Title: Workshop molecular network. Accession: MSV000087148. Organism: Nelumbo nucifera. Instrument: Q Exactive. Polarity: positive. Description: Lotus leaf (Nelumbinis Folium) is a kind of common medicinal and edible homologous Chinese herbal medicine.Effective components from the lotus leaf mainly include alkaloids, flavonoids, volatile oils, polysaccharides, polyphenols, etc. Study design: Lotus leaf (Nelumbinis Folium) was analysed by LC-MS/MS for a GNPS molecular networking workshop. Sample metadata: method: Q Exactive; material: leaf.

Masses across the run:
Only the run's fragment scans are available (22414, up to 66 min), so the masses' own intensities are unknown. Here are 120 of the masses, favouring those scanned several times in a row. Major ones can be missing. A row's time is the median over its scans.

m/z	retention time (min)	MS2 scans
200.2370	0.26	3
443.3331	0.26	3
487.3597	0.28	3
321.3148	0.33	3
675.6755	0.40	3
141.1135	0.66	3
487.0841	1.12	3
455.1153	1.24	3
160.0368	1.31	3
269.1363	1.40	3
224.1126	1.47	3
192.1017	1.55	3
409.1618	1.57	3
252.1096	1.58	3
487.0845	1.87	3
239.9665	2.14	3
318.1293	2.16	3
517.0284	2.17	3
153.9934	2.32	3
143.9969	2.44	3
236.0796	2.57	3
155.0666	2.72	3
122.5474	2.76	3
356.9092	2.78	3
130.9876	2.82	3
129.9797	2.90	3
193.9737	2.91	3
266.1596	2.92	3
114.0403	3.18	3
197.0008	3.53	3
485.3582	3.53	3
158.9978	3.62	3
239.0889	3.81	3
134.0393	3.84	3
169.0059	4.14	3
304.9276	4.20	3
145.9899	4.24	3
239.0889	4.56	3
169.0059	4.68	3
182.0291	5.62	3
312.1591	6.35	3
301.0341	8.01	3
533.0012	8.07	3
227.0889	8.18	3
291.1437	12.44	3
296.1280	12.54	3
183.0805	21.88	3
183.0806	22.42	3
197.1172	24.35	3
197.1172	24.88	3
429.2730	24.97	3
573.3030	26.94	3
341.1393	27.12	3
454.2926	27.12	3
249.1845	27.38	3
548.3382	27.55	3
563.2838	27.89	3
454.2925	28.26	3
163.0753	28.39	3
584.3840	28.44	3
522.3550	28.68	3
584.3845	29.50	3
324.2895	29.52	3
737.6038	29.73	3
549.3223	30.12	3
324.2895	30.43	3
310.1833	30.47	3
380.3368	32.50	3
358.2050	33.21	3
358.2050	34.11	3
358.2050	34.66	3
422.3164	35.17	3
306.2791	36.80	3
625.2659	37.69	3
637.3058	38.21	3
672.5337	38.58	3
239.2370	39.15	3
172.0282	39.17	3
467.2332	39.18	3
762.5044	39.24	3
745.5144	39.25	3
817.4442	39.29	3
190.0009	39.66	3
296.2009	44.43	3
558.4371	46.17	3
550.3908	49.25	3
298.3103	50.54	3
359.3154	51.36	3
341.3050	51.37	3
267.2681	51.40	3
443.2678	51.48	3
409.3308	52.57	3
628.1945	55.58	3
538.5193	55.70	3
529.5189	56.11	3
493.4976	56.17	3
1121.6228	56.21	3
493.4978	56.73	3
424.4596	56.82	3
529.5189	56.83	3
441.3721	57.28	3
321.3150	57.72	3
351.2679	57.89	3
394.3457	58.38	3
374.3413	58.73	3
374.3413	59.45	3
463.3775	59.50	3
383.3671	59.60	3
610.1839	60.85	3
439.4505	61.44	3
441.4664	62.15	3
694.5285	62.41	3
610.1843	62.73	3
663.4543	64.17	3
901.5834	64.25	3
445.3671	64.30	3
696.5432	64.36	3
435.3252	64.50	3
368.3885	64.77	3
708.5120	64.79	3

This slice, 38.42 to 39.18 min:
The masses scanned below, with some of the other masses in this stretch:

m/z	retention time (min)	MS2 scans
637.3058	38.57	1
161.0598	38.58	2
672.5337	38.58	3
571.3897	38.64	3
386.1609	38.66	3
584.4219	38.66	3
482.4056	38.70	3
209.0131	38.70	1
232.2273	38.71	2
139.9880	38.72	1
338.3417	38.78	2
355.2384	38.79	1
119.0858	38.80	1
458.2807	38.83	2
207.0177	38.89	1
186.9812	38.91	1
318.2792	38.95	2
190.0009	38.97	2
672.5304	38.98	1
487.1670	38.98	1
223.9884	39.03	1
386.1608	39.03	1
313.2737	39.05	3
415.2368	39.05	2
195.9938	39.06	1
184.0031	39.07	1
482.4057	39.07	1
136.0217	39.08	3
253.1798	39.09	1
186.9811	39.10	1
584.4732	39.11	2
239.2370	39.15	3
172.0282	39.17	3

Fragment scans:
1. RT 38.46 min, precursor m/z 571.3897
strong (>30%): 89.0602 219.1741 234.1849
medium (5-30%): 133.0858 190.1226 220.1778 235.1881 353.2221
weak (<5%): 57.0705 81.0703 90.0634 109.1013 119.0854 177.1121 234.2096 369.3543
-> Small ions: 133.0858 C6H13O3+, 89.0602 C4H9O2+.

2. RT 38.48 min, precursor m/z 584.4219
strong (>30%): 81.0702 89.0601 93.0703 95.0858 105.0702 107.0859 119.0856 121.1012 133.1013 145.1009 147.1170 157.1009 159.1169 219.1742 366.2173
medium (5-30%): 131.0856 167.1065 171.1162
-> Small ions: 159.1169 C12H15+, 157.1009 C12H13+, 147.1170 C11H15+, 145.1009 C11H13+, 133.1013 C10H13+, 131.0856 C10H11+, 121.1012 C9H13+, 119.0856 C9H11+, 107.0859 C8H11+, 105.0702 C8H9+, 95.0858 C7H11+, 93.0703 C7H9+, 89.0601 C4H9O2+, 81.0702 C6H9+.

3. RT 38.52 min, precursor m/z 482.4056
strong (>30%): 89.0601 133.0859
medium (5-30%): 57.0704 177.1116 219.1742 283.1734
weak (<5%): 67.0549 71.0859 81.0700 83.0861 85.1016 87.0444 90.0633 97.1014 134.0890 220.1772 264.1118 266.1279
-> C25H56NO7+; most likely C25H52O7 as [M+NH4]+. No structure assigned. (p = 0.82). Class: Organooxygen compounds.
Annotated peaks:
m/z 57.0704 C4H9+
m/z 71.0859 C5H11+
m/z 85.1016 C6H13+
m/z 219.1742 C15H23O+
Candidates for C25H52O7 [M+NH4]+, with the chance of each:
0.14 CCCCCCCCCCCCCOCCOCCOCCOCCOCCOCCO
0.08 CCCCCCCCCCCC(C)OCCOCCOCCOCCOCCOCCO (in silico)
0.78 something else

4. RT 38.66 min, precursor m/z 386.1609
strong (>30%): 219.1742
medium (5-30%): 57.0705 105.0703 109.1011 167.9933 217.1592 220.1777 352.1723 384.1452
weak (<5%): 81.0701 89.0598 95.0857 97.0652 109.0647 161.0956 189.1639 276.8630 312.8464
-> Ion formula probably C22H28NOS2+. (p = 0.78).
Annotated peaks:
m/z 57.0705 C4H9+
m/z 81.0701 C6H9+
m/z 95.0857 C7H11+
m/z 97.0652 C6H9O+
m/z 105.0703 C8H9+
m/z 109.1011 C8H13+
m/z 161.0956 C11H13O+
m/z 167.9933 C7H6NS2+
m/z 217.1592 C15H21O+
m/z 219.1742 C15H23O+

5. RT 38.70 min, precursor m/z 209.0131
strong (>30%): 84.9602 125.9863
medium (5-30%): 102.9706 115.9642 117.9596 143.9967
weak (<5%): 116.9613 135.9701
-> Likely inorganic or metal-containing ion. (p = 0.80)

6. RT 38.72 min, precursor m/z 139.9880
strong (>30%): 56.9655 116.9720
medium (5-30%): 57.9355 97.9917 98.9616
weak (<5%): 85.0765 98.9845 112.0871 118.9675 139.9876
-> Likely inorganic or metal-containing ion. (p = 0.80)

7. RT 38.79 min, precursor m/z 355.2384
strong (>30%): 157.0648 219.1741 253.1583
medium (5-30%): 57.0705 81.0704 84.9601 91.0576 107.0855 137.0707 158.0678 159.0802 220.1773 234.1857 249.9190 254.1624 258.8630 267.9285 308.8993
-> Small ions: 159.0802 C11H11O+, 137.0707 C7H9N2O+, 107.0855 C8H11+, 81.0704 C6H9+. Formula candidates: C22H31N2O2+ 0.34.

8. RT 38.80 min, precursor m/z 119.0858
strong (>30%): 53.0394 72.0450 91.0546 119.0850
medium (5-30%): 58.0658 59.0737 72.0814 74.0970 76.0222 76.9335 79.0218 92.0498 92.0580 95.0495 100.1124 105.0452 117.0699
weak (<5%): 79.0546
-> Ion formula probably C9H11+. Possibly formed in the source.

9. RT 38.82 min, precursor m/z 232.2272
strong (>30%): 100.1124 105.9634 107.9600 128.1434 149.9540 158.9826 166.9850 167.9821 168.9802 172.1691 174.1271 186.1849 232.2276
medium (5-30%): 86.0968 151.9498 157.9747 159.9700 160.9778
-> Ion formula probably C13H30NO2+. Some main peaks are unassigned, so the spectrum may be mixed.

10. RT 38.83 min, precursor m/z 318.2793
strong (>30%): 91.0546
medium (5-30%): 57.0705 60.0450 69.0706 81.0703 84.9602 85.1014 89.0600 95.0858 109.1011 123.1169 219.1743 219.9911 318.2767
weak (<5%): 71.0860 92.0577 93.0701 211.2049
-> Ion formula C21H36NO+; adduct and structure open. (p = 0.92).
Annotated peaks:
m/z 57.0705 C4H9+
m/z 60.0450 C2H6NO+
m/z 69.0706 C5H9+
m/z 71.0860 C5H11+
m/z 81.0703 C6H9+
m/z 85.1014 C6H13+
m/z 91.0546 C7H7+
m/z 93.0701 C7H9+
m/z 95.0858 C7H11+
m/z 109.1011 C8H13+
m/z 123.1169 C9H15+
m/z 211.2049 C14H27O+
m/z 219.1743 C15H23O+ loss of C6H13N
m/z 318.2767 C21H36NO+ precursor

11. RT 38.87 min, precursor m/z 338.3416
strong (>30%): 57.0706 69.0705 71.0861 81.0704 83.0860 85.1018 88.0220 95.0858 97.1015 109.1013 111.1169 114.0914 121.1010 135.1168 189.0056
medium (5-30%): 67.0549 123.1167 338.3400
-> Ion formula C22H44NO+; adduct and structure open. (p = 1.00).
Annotated peaks:
m/z 57.0706 C4H9+
m/z 67.0549 C5H7+
m/z 69.0705 C5H9+
m/z 71.0861 C5H11+
m/z 81.0704 C6H9+
m/z 83.0860 C6H11+
m/z 85.1018 C6H13+
m/z 95.0858 C7H11+
m/z 97.1015 C7H13+
m/z 109.1013 C8H13+
m/z 111.1169 C8H15+
m/z 114.0914 C6H12NO+
m/z 121.1010 C9H13+
m/z 123.1167 C9H15+
m/z 135.1168 C10H15+
m/z 338.3400 C22H44NO+ precursor

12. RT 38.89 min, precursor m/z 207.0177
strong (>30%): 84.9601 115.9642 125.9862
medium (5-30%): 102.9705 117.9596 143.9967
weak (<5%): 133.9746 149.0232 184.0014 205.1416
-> Likely inorganic or metal-containing ion. (p = 0.80)

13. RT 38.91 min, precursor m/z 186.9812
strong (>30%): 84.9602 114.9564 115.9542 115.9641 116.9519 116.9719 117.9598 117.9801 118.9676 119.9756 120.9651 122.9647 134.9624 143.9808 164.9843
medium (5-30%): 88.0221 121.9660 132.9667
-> Likely inorganic or metal-containing ion. (p = 0.80)

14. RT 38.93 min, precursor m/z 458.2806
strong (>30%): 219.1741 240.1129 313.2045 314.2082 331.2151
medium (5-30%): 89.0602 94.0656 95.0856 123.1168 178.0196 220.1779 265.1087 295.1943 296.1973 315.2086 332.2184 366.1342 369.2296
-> Small ions: 123.1168 C9H15+, 95.0856 C7H11+, 94.0656 C6H8N+, 89.0602 C4H9O2+.

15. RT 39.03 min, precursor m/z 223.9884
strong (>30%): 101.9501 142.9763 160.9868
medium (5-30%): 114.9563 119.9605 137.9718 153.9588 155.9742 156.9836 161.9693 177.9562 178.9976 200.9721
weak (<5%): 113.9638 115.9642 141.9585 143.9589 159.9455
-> Likely inorganic or metal-containing ion. (p = 0.80)

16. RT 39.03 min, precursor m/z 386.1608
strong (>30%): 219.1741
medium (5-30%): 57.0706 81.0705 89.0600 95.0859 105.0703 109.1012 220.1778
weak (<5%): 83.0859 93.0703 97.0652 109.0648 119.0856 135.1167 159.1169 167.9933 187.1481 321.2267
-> Ion formula probably C22H28NOS2+. (p = 0.78).
Annotated peaks:
m/z 57.0706 C4H9+
m/z 81.0705 C6H9+
m/z 83.0859 C6H11+
m/z 93.0703 C7H9+
m/z 95.0859 C7H11+
m/z 105.0703 C8H9+
m/z 109.0648 C7H9O+
m/z 109.1012 C8H13+
m/z 159.1169 C12H15+
m/z 167.9933 C7H6NS2+
m/z 219.1741 C15H23O+

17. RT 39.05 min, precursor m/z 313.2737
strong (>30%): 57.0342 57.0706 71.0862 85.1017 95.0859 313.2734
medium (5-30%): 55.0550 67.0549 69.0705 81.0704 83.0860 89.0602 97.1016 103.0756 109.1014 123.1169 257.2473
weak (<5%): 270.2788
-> Lipid MG 16:0 (C19H38O4, [M+H-H2O]+); chains and positions are not fixed. (p = 0.92).
Annotated peaks:
m/z 55.0550 C4H7+
m/z 57.0342 C3H5O+
m/z 57.0706 C4H9+
m/z 67.0549 C5H7+
m/z 69.0705 C5H9+
m/z 71.0862 C5H11+
m/z 81.0704 C6H9+
m/z 83.0860 C6H11+
m/z 85.1017 C6H13+
m/z 95.0859 C7H11+
m/z 97.1016 C7H13+
m/z 103.0756 C5H11O2+
m/z 109.1014 C8H13+
m/z 123.1169 C9H15+
m/z 257.2473 C16H33O2+ loss of C3H4O
m/z 313.2734 C19H37O3+ precursor

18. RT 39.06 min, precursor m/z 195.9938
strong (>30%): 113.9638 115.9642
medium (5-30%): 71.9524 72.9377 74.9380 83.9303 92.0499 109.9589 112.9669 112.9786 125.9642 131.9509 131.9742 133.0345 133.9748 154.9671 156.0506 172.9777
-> Likely inorganic or metal-containing ion. (p = 0.80)

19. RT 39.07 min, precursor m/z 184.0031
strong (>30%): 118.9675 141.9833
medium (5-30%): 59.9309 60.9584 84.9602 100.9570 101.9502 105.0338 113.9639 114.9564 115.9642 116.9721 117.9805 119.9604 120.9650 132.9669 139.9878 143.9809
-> Likely inorganic or metal-containing ion. (p = 0.80)

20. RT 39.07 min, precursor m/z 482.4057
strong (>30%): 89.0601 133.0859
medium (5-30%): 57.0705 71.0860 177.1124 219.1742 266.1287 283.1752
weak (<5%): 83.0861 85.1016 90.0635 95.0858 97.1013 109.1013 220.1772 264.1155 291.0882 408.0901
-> C25H56NO7+; most likely C25H52O7 as [M+NH4]+. No structure assigned. (p = 0.83). Class: Organooxygen compounds.
Annotated peaks:
m/z 57.0705 C4H9+
m/z 71.0860 C5H11+
m/z 95.0858 C7H11+
m/z 97.1013 C7H13+
m/z 109.1013 C8H13+
m/z 219.1742 C15H23O+
m/z 283.1752 C12H27O7+
Candidates for C25H52O7 [M+NH4]+, with the chance of each:
0.14 CCCCCCCCCCCCCOCCOCCOCCOCCOCCOCCO
0.08 CCCCCCCCCCCC(C)OCCOCCOCCOCCOCCOCCO (in silico)
0.78 something else

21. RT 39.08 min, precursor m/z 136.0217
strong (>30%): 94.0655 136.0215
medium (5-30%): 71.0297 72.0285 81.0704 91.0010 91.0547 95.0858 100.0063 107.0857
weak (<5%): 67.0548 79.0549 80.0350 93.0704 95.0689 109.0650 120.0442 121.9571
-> Ion formula probably C7H6NS+. The call may need more than this one scan. Some main peaks are unassigned, so the spectrum may be mixed.

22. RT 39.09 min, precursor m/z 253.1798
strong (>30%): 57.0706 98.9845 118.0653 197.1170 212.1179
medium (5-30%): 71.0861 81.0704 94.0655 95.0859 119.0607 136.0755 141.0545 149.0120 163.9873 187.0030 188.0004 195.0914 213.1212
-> C15H25O3+; most likely C15H24O3 as [M+H]+. No structure assigned. Some main peaks are unassigned, so the spectrum may be mixed.

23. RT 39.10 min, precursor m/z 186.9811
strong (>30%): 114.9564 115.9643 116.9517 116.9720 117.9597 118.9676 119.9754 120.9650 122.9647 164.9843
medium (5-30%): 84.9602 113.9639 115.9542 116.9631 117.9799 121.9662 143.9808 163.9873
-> Likely inorganic or metal-containing ion. (p = 0.80)

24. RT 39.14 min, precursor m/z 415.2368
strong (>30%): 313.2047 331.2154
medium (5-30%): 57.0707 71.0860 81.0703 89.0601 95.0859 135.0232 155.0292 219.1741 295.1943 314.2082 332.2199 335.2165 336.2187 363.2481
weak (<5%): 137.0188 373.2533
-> Small ions: 95.0859 C7H11+, 89.0601 C4H9O2+, 81.0703 C6H9+, 71.0860 C5H11+.

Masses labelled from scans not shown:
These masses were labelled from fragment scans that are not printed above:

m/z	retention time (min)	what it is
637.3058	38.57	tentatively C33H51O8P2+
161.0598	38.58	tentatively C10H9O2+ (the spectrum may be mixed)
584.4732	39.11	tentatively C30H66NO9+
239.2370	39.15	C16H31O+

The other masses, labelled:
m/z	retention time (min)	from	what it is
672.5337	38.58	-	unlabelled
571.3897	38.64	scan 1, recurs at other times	unlabelled (perhaps background, or a peak's tail)
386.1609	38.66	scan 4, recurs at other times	tentatively C22H28NOS2+ (perhaps background, or a peak's tail)
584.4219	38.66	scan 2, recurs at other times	unlabelled (perhaps background, or a peak's tail)
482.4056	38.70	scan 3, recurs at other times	probably C25H52O7 [M+NH4]+ (perhaps background, or a peak's tail)
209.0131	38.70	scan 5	probably an inorganic or metal-containing ion
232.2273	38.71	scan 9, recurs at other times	tentatively C13H30NO2+ (the spectrum may be mixed) (perhaps background, or a peak's tail)
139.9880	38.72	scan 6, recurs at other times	probably an inorganic or metal-containing ion (perhaps background, or a peak's tail)
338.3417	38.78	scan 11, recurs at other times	C22H44NO+ (perhaps background, or a peak's tail)
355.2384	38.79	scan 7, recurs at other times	unlabelled (perhaps background, or a peak's tail)
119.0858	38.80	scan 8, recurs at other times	tentatively C9H11+ (perhaps background, or a peak's tail)
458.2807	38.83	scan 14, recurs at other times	unlabelled (perhaps background, or a peak's tail)
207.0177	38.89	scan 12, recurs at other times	probably an inorganic or metal-containing ion (perhaps background, or a peak's tail)
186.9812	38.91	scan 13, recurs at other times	probably an inorganic or metal-containing ion (perhaps background, or a peak's tail)
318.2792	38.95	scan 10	C21H36NO+
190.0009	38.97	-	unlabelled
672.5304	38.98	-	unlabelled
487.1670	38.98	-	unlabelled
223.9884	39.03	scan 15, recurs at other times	probably an inorganic or metal-containing ion (perhaps background, or a peak's tail)
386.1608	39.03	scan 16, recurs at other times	tentatively C22H28NOS2+ (perhaps background, or a peak's tail)
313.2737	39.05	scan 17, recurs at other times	MG 16:0, C19H38O4 [M+H-H2O]+ (perhaps background, or a peak's tail)
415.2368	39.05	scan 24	unlabelled
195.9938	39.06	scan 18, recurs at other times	probably an inorganic or metal-containing ion (perhaps background, or a peak's tail)
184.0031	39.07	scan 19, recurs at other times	probably an inorganic or metal-containing ion (perhaps background, or a peak's tail)
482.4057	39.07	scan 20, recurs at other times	probably C25H52O7 [M+NH4]+ (perhaps background, or a peak's tail)
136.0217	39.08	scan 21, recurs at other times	tentatively C7H6NS+ (the spectrum may be mixed) (perhaps background, or a peak's tail)
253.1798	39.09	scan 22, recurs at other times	probably C15H24O3 [M+H]+ (the spectrum may be mixed) (perhaps background, or a peak's tail)
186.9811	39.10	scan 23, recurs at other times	probably an inorganic or metal-containing ion (perhaps background, or a peak's tail)
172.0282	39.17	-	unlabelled